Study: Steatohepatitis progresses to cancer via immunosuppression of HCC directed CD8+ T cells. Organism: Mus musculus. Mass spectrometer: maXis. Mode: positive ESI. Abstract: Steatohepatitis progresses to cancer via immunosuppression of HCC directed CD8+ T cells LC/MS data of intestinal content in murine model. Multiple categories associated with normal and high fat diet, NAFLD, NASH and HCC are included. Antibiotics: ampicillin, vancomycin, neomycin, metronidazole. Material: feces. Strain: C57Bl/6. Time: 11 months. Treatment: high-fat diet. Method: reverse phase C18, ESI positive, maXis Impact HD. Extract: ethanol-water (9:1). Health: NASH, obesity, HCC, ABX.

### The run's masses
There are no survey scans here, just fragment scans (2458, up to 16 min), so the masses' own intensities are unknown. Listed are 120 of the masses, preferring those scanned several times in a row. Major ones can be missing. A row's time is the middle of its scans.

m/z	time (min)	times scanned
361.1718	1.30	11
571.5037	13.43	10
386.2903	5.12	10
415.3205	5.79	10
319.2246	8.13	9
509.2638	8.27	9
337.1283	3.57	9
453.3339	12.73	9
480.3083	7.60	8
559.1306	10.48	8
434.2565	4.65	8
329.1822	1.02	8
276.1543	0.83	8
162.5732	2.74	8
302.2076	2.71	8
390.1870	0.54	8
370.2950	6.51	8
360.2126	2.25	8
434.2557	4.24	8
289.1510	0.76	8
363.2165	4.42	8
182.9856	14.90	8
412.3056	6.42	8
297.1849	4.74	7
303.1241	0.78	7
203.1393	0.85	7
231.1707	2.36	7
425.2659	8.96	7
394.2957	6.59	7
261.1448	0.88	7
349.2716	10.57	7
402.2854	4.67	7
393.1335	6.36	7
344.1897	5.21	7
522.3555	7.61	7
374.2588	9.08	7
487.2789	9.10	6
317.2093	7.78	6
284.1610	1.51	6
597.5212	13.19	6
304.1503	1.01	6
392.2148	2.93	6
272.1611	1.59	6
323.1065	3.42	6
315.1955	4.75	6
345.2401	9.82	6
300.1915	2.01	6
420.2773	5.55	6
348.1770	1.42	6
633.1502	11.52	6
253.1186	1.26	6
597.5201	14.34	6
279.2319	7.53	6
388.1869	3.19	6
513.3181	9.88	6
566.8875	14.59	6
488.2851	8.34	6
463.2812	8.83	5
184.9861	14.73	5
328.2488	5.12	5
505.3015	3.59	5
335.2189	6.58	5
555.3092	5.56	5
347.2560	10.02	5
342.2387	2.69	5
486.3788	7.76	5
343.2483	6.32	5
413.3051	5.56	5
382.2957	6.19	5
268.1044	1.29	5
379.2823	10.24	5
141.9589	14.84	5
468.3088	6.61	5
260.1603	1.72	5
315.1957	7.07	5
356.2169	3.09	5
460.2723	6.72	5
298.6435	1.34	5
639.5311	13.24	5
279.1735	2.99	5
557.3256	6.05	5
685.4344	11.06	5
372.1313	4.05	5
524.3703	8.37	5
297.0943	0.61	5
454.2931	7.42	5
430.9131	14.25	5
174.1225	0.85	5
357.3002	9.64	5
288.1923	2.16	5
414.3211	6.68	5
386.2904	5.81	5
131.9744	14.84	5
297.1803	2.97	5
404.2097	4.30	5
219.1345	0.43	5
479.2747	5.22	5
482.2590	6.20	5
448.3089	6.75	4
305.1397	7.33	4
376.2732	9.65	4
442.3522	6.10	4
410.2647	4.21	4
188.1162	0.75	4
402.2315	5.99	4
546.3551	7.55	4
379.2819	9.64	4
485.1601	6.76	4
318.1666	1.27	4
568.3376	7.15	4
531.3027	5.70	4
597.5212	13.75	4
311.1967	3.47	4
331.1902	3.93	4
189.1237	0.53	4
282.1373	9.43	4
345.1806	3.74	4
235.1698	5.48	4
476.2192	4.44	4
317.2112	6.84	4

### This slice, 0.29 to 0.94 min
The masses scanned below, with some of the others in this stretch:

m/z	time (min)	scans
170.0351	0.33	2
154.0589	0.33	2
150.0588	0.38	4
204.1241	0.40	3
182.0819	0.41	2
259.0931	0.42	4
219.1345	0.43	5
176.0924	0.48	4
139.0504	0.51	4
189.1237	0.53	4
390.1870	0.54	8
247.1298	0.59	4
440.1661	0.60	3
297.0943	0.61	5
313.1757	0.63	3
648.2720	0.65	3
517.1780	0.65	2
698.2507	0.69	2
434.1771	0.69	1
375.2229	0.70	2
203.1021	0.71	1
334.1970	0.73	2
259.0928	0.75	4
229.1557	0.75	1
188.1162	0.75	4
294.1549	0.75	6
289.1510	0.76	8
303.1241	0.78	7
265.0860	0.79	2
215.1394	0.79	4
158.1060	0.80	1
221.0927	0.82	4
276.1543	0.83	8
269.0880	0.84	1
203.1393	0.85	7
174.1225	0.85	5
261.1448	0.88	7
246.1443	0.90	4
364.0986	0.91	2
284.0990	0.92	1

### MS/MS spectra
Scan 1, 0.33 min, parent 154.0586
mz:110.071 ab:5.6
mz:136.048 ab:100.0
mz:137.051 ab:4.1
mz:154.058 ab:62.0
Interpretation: Likely Creatine, CN(CC(=O)O)C(=N)N (C4H9N3O2, [M+Na]+). Estimated probability 0.77. Likely class: Carboxylic acids and derivatives.
Peak assignments:
  136.048 C4H7N3NaO+ loss of H2O
  154.058 precursor
Candidates for C4H9N3O2 [M+Na]+, with the chance of each:
  Creatine, CN(CC(=O)O)C(=N)N 0.77
  2-carbamimidamidopropanoic acid, CC(NC(=N)N)C(=O)O 0.05
  none of these 0.18

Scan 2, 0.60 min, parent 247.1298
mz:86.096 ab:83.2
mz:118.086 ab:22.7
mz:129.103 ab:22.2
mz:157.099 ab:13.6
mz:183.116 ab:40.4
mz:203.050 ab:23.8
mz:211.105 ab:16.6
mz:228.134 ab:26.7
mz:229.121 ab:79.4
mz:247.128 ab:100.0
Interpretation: Tentative composition C10H19N2O5+. Estimated probability 0.58.
Peak assignments:
  86.096 C5H12N+
  118.086 C5H12NO2+
  129.103 C6H13N2O+
  157.099 C7H13N2O2+ loss of C3H6O3
  229.121 C10H17N2O4+ loss of H2O
  247.128 precursor

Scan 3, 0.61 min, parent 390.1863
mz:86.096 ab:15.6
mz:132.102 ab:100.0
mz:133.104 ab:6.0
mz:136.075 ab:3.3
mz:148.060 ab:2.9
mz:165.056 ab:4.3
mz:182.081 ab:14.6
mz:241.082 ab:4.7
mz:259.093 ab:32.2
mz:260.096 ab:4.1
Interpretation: Ion C16H28N3O8+, likely [M+H]+ of C16H27N3O8; structure open. Estimated probability 0.99.
Peak assignments:
  86.096 C5H12N+
  132.102 C6H14NO2+
  165.056 C9H9O3+
  182.081 C9H12NO3+
  241.082 C10H13N2O5+
  259.093 C10H15N2O6+

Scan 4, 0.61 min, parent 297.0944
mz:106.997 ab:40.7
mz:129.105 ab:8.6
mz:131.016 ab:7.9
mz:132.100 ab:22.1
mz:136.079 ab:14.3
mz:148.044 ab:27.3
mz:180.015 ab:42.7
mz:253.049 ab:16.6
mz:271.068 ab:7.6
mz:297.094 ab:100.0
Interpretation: Tentatively Penicillamine disulfide, CC(C)(SSC(C)(C)C(N)C(=O)O)C(N)C(=O)O (C10H20N2O4S2, [M+H]+). Estimated probability 0.61. Likely class: Carboxylic acids and derivatives.
Peak assignments:
  106.997 C3H7S2+
  131.016 C5H7O2S+
  136.079 C5H14NOS+
  148.044 C5H10NO2S+
  180.015 C5H10NO2S2+
  297.094 precursor
Candidates for C10H20N2O4S2 [M+H]+, with the chance of each:
  Penicillamine disulfide, CC(C)(SSC(C)(C)C(N)C(=O)O)C(N)C(=O)O 0.61
  none of these 0.39

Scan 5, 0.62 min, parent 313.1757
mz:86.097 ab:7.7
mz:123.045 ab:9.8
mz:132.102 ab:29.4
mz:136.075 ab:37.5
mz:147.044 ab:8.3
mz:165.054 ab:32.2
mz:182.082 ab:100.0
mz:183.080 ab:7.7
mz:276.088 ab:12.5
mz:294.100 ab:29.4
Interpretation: Fragments with one fitting formula: 86.097 C5H12N+. Tentative formulas, best first: C15H25N2O5+, score 0.27. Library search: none.

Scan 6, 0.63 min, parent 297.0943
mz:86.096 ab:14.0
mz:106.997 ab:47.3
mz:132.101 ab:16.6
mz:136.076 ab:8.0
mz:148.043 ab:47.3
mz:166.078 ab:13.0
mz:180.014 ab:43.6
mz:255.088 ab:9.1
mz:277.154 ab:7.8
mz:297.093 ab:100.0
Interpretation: Tentatively Penicillamine disulfide, CC(C)(SSC(C)(C)C(N)C(=O)O)C(N)C(=O)O (C10H20N2O4S2, [M+H]+). Estimated probability 0.61. Likely class: Carboxylic acids and derivatives.
Peak assignments:
  86.096 C5H12N+
  106.997 C3H7S2+
  132.101 C6H14NO2+
  136.076 C8H10NO+
  148.043 C5H10NO2S+
  180.014 C5H10NO2S2+
  297.093 precursor
Candidates for C10H20N2O4S2 [M+H]+, with the chance of each:
  Penicillamine disulfide, CC(C)(SSC(C)(C)C(N)C(=O)O)C(N)C(=O)O 0.61
  none of these 0.39

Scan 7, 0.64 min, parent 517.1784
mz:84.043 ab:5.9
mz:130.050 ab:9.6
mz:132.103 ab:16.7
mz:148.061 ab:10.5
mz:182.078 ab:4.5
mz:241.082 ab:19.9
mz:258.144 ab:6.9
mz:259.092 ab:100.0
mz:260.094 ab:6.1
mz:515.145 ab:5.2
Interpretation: Tentative composition C20H29N4O12+. Estimated probability 0.84.
Peak assignments:
  130.050 C5H8NO3+
  132.103 C6H14NO2+
  148.061 C5H10NO4+
  182.078 C4H12N3O5+
  241.082 C10H13N2O5+
  258.144 C11H20N3O4+
  259.092 C10H15N2O6+

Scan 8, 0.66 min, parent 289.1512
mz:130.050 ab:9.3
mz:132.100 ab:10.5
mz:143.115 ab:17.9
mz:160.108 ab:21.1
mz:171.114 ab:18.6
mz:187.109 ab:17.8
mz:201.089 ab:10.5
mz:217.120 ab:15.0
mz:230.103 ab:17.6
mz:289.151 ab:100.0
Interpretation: Ion C11H21N4O5+, likely [M+H]+ of C11H20N4O5; structure open. This scan alone may not settle the call. Estimated probability 0.77.
Peak assignments:
  130.050 C5H8NO3+
  160.108 C6H14N3O2+
  171.114 C8H15N2O2+
  187.109 C8H15N2O3+
  201.089 C8H13N2O4+ loss of C3H8N2O
  217.120 C9H17N2O4+ loss of C2H4N2O
  230.103 C10H16NO5+ loss of CH5N3
  289.151 precursor

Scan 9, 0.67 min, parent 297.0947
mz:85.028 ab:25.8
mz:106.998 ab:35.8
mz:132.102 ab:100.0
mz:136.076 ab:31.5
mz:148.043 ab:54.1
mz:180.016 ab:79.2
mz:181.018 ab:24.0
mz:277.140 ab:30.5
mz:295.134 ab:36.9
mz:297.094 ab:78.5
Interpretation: Tentatively Penicillamine disulfide, CC(C)(SSC(C)(C)C(N)C(=O)O)C(N)C(=O)O (C10H20N2O4S2, [M+H]+). This scan alone may not settle the call. Estimated probability 0.57.
Peak assignments:
  85.028 C4H5O2+
  106.998 C3H7S2+
  132.102 C6H14NO2+
  136.076 C8H10NO+
  148.043 C5H10NO2S+
  180.016 C5H10NO2S2+
  297.094 precursor
Candidates for C10H20N2O4S2 [M+H]+, with the chance of each:
  Penicillamine disulfide, CC(C)(SSC(C)(C)C(N)C(=O)O)C(N)C(=O)O 0.57
  CCOC(=O)C(N)CSSCC(N)C(=O)OCC 0.03
  none of these 0.40

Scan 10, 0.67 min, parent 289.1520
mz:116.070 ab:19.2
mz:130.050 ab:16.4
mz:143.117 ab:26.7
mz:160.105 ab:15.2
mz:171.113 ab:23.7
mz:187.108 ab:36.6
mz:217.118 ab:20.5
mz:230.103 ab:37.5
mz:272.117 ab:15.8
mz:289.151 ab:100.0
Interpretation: Tentative composition C11H21N4O5+. This scan alone may not settle the call. Estimated probability 0.56.
Peak assignments:
  130.050 C5H8NO3+
  143.117 C7H15N2O+
  171.113 C8H15N2O2+
  187.108 C8H15N2O3+
  217.118 C9H17N2O4+ loss of C2H4N2O
  230.103 C10H16NO5+ loss of CH5N3
  289.151 precursor

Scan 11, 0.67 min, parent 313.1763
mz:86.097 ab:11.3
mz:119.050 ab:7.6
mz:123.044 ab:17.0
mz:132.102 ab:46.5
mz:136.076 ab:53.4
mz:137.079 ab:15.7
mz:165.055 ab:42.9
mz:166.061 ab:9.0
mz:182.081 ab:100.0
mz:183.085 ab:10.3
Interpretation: Fragments with one fitting formula: 86.097 C5H12N+. Formula: undetermined. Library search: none.

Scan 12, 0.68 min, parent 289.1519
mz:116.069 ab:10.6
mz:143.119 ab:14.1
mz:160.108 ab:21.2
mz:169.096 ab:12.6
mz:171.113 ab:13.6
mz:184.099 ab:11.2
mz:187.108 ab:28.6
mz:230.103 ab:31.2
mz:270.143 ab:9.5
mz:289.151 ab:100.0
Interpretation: Tentative composition C11H21N4O5+. This scan alone may not settle the call. Estimated probability 0.71.
Peak assignments:
  143.119 C7H15N2O+
  160.108 C6H14N3O2+
  169.096 C8H13N2O2+
  171.113 C8H15N2O2+
  184.099 C9H14NO3+
  187.108 C8H15N2O3+
  230.103 C10H16NO5+ loss of CH5N3
  289.151 precursor

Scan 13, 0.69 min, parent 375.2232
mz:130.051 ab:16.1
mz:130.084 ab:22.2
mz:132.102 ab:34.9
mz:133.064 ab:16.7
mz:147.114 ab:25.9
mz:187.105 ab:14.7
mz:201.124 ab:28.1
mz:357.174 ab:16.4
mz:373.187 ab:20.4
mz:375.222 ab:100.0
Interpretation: Tentative composition C16H31N4O6+. This scan alone may not settle the call. Estimated probability 0.68.
Peak assignments:
  130.051 C5H8NO3+
  132.102 C6H14NO2+
  133.064 C9H9O+
  147.114 C6H15N2O2+
  201.124 C9H17N2O3+
  375.222 precursor
Candidates for C16H30N4O6 [M+H]+, with the chance of each:
  aspartylisoleucyllysine, CCC(C)C(NC(=O)C(N)CC(=O)O)C(=O)NC(CCCCN)C(=O)O 0.13
  aspartylleucyllysine, CC(C)CC(NC(=O)C(N)CC(=O)O)C(=O)NC(CCCCN)C(=O)O 0.05
  none of these 0.82

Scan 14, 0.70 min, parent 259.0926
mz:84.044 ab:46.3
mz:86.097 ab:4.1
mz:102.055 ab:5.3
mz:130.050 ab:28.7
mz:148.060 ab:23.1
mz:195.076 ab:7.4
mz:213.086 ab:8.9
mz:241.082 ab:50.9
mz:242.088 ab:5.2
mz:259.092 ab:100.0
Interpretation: Composition C10H15N2O6+; not identified further. Estimated probability 1.00. Likely class: Carboxylic acids and derivatives.
Peak assignments:
  84.044 C4H6NO+
  86.097 C5H12N+
  102.055 C4H8NO2+
  130.050 C5H8NO3+
  148.060 C5H10NO4+
  195.076 C9H11N2O3+ loss of CH2O2 + H2O
  213.086 C9H13N2O4+ loss of CH2O2
  241.082 C10H13N2O5+ loss of H2O
  259.092 precursor

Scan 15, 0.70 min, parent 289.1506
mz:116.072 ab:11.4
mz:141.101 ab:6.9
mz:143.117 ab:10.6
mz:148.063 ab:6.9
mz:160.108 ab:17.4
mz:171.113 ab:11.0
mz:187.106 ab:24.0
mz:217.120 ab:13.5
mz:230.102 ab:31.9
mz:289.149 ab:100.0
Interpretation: Ion C11H21N4O5+, likely [M+H]+ of C11H20N4O5; structure open. This scan alone may not settle the call. Estimated probability 0.87.
Peak assignments:
  116.072 C5H10NO2+
  141.101 C7H13N2O+
  143.117 C7H15N2O+
  160.108 C6H14N3O2+
  171.113 C8H15N2O2+
  187.106 C8H15N2O3+
  217.120 C9H17N2O4+ loss of C2H4N2O
  230.102 C10H16NO5+ loss of CH5N3
  289.149 precursor

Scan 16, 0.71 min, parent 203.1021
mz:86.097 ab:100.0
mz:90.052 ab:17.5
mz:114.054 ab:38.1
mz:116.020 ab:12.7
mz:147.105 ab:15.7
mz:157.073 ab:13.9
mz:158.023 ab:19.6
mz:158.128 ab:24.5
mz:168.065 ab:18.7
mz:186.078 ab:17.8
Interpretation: Tentative composition C8H15N2O4+. Estimated probability 0.51.
Peak assignments:
  86.097 C5H12N+
  114.054 C5H8NO2+ loss of C3H7NO2
  168.065 C8H10NO3+ loss of H2O + NH3
  186.078 C8H12NO4+ loss of NH3

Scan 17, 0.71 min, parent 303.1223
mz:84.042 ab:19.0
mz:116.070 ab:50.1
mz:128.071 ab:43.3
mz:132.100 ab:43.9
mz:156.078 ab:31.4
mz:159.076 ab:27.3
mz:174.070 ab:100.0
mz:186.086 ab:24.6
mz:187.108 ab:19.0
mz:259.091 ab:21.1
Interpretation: Fragments with one fitting formula: 116.070 C5H10NO2+. Tentative formulas, best first: C11H20N4O4P+, score 0.10. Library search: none.

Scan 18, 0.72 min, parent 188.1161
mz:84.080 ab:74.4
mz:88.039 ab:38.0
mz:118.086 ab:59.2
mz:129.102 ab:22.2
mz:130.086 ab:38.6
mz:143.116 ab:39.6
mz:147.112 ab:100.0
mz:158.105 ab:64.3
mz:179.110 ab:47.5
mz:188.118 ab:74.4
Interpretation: Losses from the precursor: CH2O to 158.105. Fragments with one fitting formula: 147.112 C6H15N2O2+, 118.086 C5H12NO2+, 84.080 C5H10N+. Possible markers: 84.080 (lysine or pipecolate immonium). Formula: undetermined. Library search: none.

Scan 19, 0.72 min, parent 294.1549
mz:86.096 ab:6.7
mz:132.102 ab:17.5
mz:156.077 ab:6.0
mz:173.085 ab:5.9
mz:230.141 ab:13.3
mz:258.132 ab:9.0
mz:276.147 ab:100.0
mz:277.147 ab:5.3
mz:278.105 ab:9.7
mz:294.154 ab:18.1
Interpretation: Ion C12H24NO7+, likely [M+H]+ of C12H23NO7; structure open. Estimated probability 0.82.
Peak assignments:
  86.096 C5H12N+
  132.102 C6H14NO2+
  230.141 C11H20NO4+ loss of CH2O2 + H2O
  258.132 C12H20NO5+ loss of 2 H2O
  276.147 C12H22NO6+ loss of H2O
  294.154 precursor

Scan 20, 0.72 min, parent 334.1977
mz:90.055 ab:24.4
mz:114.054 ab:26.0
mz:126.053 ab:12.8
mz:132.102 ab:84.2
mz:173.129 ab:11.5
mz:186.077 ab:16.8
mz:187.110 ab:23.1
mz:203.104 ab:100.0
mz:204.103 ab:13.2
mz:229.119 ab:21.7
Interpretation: Fragments with one fitting formula: 90.055 C3H8NO2+. Tentative formulas, best first: C14H28N3O6+, score 0.14. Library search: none.

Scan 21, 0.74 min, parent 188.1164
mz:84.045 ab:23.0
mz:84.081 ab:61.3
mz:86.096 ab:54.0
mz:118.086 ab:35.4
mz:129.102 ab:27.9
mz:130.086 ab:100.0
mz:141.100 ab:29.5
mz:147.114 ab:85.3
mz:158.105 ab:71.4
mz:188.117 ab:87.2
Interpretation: Losses from the precursor: CH2O to 158.105. Fragments with one fitting formula: 118.086 C5H12NO2+, 86.096 C5H12N+, 84.081 C5H10N+. Possible markers: 86.096 (leucine or isoleucine immonium), 84.081 (lysine or pipecolate immonium). Formula: undetermined. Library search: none.

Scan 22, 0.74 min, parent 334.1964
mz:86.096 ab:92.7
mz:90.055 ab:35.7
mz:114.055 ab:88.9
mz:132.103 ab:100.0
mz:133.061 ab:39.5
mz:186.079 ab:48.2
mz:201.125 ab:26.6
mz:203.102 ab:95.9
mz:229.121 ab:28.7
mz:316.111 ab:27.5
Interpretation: Fragments with one fitting formula: 90.055 C3H8NO2+, 86.096 C5H12N+. Possible markers: 86.096 (leucine or isoleucine immonium). Formula: undetermined. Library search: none.

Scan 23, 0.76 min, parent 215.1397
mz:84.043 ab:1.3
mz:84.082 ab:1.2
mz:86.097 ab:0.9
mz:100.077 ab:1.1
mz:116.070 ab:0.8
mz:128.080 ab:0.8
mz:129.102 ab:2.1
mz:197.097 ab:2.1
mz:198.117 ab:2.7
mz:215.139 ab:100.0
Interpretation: Composition C10H19N2O3+; not identified further. This scan alone may not settle the call.

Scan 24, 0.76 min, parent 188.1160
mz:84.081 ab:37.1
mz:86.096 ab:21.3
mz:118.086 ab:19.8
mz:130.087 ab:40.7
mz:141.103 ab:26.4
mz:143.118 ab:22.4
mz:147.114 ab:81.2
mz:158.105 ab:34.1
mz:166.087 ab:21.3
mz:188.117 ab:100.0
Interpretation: Losses from the precursor: CH2O to 158.105. Fragments with one fitting formula: 118.086 C5H12NO2+, 86.096 C5H12N+, 84.081 C5H10N+. Possible markers: 86.096 (leucine or isoleucine immonium), 84.081 (lysine or pipecolate immonium). Formula: undetermined. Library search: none.

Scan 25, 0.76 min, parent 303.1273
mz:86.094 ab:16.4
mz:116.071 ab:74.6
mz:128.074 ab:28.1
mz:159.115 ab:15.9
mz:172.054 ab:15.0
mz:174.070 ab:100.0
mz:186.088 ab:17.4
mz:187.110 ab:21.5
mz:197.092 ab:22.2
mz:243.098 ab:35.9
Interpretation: Fragments with one fitting formula: 116.071 C5H10NO2+. Formula: undetermined. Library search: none.

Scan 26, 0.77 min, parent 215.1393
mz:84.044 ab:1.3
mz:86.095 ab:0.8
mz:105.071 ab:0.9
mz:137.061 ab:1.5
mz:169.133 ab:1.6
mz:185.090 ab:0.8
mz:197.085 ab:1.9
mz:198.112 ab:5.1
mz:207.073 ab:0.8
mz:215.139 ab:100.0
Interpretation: Ion C10H19N2O3+, likely [M+H]+ of C10H18N2O3; structure open. Estimated probability 0.80.
Peak assignments:
  84.044 C4H6NO+
  86.095 C5H12N+
  105.071 C8H9+
  137.061 C8H9O2+
  169.133 C9H17N2O+ loss of CH2O2
  198.112 C10H16NO3+ loss of NH3
  215.139 precursor

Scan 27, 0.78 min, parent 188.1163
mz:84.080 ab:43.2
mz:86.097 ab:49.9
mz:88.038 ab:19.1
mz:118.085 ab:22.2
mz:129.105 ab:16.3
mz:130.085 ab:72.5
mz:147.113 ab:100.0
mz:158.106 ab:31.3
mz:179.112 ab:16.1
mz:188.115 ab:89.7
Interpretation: Losses from the precursor: CH2O to 158.106. Fragments with one fitting formula: 118.085 C5H12NO2+, 86.097 C5H12N+, 84.080 C5H10N+. Possible markers: 86.097 (leucine or isoleucine immonium), 84.080 (lysine or pipecolate immonium). Formula: undetermined. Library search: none.

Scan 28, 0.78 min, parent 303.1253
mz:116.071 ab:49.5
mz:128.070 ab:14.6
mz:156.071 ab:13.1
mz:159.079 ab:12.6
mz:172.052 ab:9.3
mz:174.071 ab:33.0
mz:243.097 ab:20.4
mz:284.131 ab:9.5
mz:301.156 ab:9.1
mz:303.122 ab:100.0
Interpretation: Fragments with one fitting formula: 116.071 C5H10NO2+. Formula: undetermined. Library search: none.

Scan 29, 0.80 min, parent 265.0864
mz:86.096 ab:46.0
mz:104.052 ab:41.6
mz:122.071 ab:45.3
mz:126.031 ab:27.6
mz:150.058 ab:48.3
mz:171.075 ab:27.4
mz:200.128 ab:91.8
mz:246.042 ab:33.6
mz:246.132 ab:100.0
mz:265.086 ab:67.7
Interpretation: Fragments with one fitting formula: 86.096 C5H12N+. Possible markers: 86.096 (leucine or isoleucine immonium). Formula: undetermined. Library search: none.

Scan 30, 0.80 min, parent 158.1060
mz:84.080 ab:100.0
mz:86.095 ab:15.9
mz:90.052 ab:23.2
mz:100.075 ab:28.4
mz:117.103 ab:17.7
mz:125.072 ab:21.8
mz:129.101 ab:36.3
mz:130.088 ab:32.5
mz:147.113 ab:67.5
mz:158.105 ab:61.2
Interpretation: Fragments with one fitting formula: 130.088 C6H12NO2+, 117.103 C5H13N2O+, 84.080 C5H10N+. Possible markers: 84.080 (lysine or pipecolate immonium). Formula: undetermined. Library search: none.

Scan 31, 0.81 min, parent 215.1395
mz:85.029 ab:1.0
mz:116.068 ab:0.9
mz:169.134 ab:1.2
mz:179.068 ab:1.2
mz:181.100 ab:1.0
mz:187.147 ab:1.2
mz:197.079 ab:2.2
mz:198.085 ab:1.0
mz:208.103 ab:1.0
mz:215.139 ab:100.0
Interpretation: Tentative composition C10H19N2O3+. This scan alone may not settle the call.

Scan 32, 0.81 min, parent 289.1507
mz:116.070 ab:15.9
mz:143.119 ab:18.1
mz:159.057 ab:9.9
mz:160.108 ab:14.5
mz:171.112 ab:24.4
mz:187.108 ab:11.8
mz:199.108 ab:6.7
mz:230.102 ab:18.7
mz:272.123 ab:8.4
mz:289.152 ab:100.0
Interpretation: Ion C11H21N4O5+, likely [M+H]+ of C11H20N4O5; structure open. Estimated probability 0.91. Likely class: Carboxylic acids and derivatives. This scan alone may not settle the call.
Peak assignments:
  143.119 C7H15N2O+
  159.057 C9H7N2O+
  160.108 C6H14N3O2+
  171.112 C8H15N2O2+
  187.108 C8H15N2O3+
  199.108 C9H15N2O3+ loss of C2H6N2O2
  230.102 C10H16NO5+ loss of CH5N3
  272.123 C11H18N3O5+ loss of NH3
  289.152 precursor

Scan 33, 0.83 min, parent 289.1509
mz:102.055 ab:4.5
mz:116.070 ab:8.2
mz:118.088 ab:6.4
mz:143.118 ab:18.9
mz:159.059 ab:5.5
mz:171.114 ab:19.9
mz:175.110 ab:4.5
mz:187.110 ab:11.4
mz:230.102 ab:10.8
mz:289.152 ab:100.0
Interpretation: Ion C11H21N4O5+, likely [M+H]+ of C11H20N4O5; structure open. Estimated probability 0.91. Likely class: Carboxylic acids and derivatives. This scan alone may not settle the call.
Peak assignments:
  102.055 C4H8NO2+
  116.070 C5H10NO2+
  118.088 C5H12NO2+
  143.118 C7H15N2O+
  171.114 C8H15N2O2+
  175.110 C7H15N2O3+
  187.110 C8H15N2O3+
  230.102 C10H16NO5+ loss of CH5N3
  289.152 precursor

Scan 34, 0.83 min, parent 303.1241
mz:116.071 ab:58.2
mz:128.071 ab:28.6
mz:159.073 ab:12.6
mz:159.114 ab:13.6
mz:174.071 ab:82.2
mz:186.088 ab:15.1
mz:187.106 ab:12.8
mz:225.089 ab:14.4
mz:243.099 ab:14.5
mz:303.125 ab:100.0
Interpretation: Fragments with one fitting formula: 116.071 C5H10NO2+. Formula: undetermined. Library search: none.

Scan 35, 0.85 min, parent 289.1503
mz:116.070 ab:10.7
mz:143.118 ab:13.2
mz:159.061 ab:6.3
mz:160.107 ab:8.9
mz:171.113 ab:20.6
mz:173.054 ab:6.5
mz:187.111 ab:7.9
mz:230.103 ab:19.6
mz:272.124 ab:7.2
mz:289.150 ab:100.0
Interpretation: Ion C11H21N4O5+, likely [M+H]+ of C11H20N4O5; structure open. Estimated probability 0.93. Likely class: Carboxylic acids and derivatives.
Peak assignments:
  143.118 C7H15N2O+
  160.107 C6H14N3O2+
  171.113 C8H15N2O2+
  230.103 C10H16NO5+ loss of CH5N3
  272.124 C11H18N3O5+ loss of NH3
  289.150 precursor
Candidates for C11H20N4O5 [M+H]+, with the chance of each:
  N=C(N)NCCCCC(=O)NC(CCC(=O)O)C(=O)O (in silico) 0.10
  none of these 0.90

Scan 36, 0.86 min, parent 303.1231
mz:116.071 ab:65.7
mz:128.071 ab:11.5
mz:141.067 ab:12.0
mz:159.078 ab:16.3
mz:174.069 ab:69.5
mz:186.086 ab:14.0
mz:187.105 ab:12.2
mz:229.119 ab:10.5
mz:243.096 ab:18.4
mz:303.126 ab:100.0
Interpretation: Fragments with one fitting formula: 116.071 C5H10NO2+. Formula: undetermined. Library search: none.

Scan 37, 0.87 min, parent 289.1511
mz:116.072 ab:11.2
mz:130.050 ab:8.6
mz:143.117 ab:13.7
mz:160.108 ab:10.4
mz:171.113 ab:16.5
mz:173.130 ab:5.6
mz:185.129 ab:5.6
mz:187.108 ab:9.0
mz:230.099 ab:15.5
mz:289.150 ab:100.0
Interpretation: Ion C11H21N4O5+, likely [M+H]+ of C11H20N4O5; structure open. Estimated probability 0.91. Likely class: Carboxylic acids and derivatives. This scan alone may not settle the call.
Peak assignments:
  116.072 C5H10NO2+
  130.050 C5H8NO3+
  143.117 C7H15N2O+
  160.108 C6H14N3O2+
  171.113 C8H15N2O2+
  173.130 C8H17N2O2+
  185.129 C9H17N2O2+
  187.108 C8H15N2O3+
  289.150 precursor

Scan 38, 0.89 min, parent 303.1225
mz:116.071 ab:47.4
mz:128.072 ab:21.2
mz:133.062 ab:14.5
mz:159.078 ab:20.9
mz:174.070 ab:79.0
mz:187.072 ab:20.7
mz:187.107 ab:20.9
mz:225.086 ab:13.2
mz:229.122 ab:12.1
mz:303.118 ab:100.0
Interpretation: Losses from the precursor: C2H2O3 to 229.122. Fragments with one fitting formula: 116.071 C5H10NO2+. Formula: undetermined. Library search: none.

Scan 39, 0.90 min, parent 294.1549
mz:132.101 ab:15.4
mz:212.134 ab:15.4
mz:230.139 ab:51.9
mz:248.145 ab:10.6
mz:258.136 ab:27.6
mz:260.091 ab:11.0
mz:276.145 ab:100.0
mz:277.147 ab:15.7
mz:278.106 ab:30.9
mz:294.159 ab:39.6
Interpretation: Ion C12H24NO7+, likely [M+H]+ of C12H23NO7; structure open. Estimated probability 0.80.
Peak assignments:
  132.101 C6H14NO2+
  230.139 C11H20NO4+ loss of CH2O2 + H2O
  258.136 C12H20NO5+ loss of 2 H2O
  276.145 C12H22NO6+ loss of H2O

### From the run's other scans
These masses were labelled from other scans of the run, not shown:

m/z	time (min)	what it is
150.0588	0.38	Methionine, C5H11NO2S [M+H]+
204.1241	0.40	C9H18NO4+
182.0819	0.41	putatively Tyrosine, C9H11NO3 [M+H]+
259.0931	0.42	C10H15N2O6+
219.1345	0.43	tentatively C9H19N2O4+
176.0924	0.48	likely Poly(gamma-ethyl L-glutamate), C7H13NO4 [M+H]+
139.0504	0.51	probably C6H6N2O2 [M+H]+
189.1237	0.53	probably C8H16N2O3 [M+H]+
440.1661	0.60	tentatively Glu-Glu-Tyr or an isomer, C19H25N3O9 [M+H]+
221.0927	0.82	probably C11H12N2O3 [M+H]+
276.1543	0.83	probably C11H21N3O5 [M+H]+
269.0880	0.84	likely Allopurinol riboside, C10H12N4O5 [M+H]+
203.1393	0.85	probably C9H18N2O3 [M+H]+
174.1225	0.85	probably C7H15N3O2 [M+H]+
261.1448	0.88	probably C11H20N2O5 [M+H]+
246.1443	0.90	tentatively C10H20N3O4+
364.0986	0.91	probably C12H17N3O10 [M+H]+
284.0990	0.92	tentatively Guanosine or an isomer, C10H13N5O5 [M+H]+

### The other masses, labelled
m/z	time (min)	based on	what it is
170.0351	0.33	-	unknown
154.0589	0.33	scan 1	likely Creatine, C4H9N3O2 [M+Na]+
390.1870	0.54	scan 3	probably C16H27N3O8 [M+H]+
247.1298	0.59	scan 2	tentatively C10H19N2O5+
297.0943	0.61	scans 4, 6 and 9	tentatively Penicillamine disulfide, C10H20N2O4S2 [M+H]+
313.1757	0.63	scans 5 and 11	unknown
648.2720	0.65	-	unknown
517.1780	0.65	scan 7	tentatively C20H29N4O12+
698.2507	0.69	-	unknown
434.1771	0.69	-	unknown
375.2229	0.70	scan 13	tentatively C16H31N4O6+
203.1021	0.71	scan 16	tentatively C8H15N2O4+
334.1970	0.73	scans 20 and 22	unknown
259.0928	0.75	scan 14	C10H15N2O6+
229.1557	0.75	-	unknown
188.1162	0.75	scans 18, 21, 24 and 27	unknown
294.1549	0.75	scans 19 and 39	probably C12H23NO7 [M+H]+
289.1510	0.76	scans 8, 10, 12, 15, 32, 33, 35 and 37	probably C11H20N4O5 [M+H]+
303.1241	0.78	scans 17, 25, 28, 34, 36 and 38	unknown
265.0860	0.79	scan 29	unknown
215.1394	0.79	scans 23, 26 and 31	probably C10H18N2O3 [M+H]+
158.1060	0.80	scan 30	unknown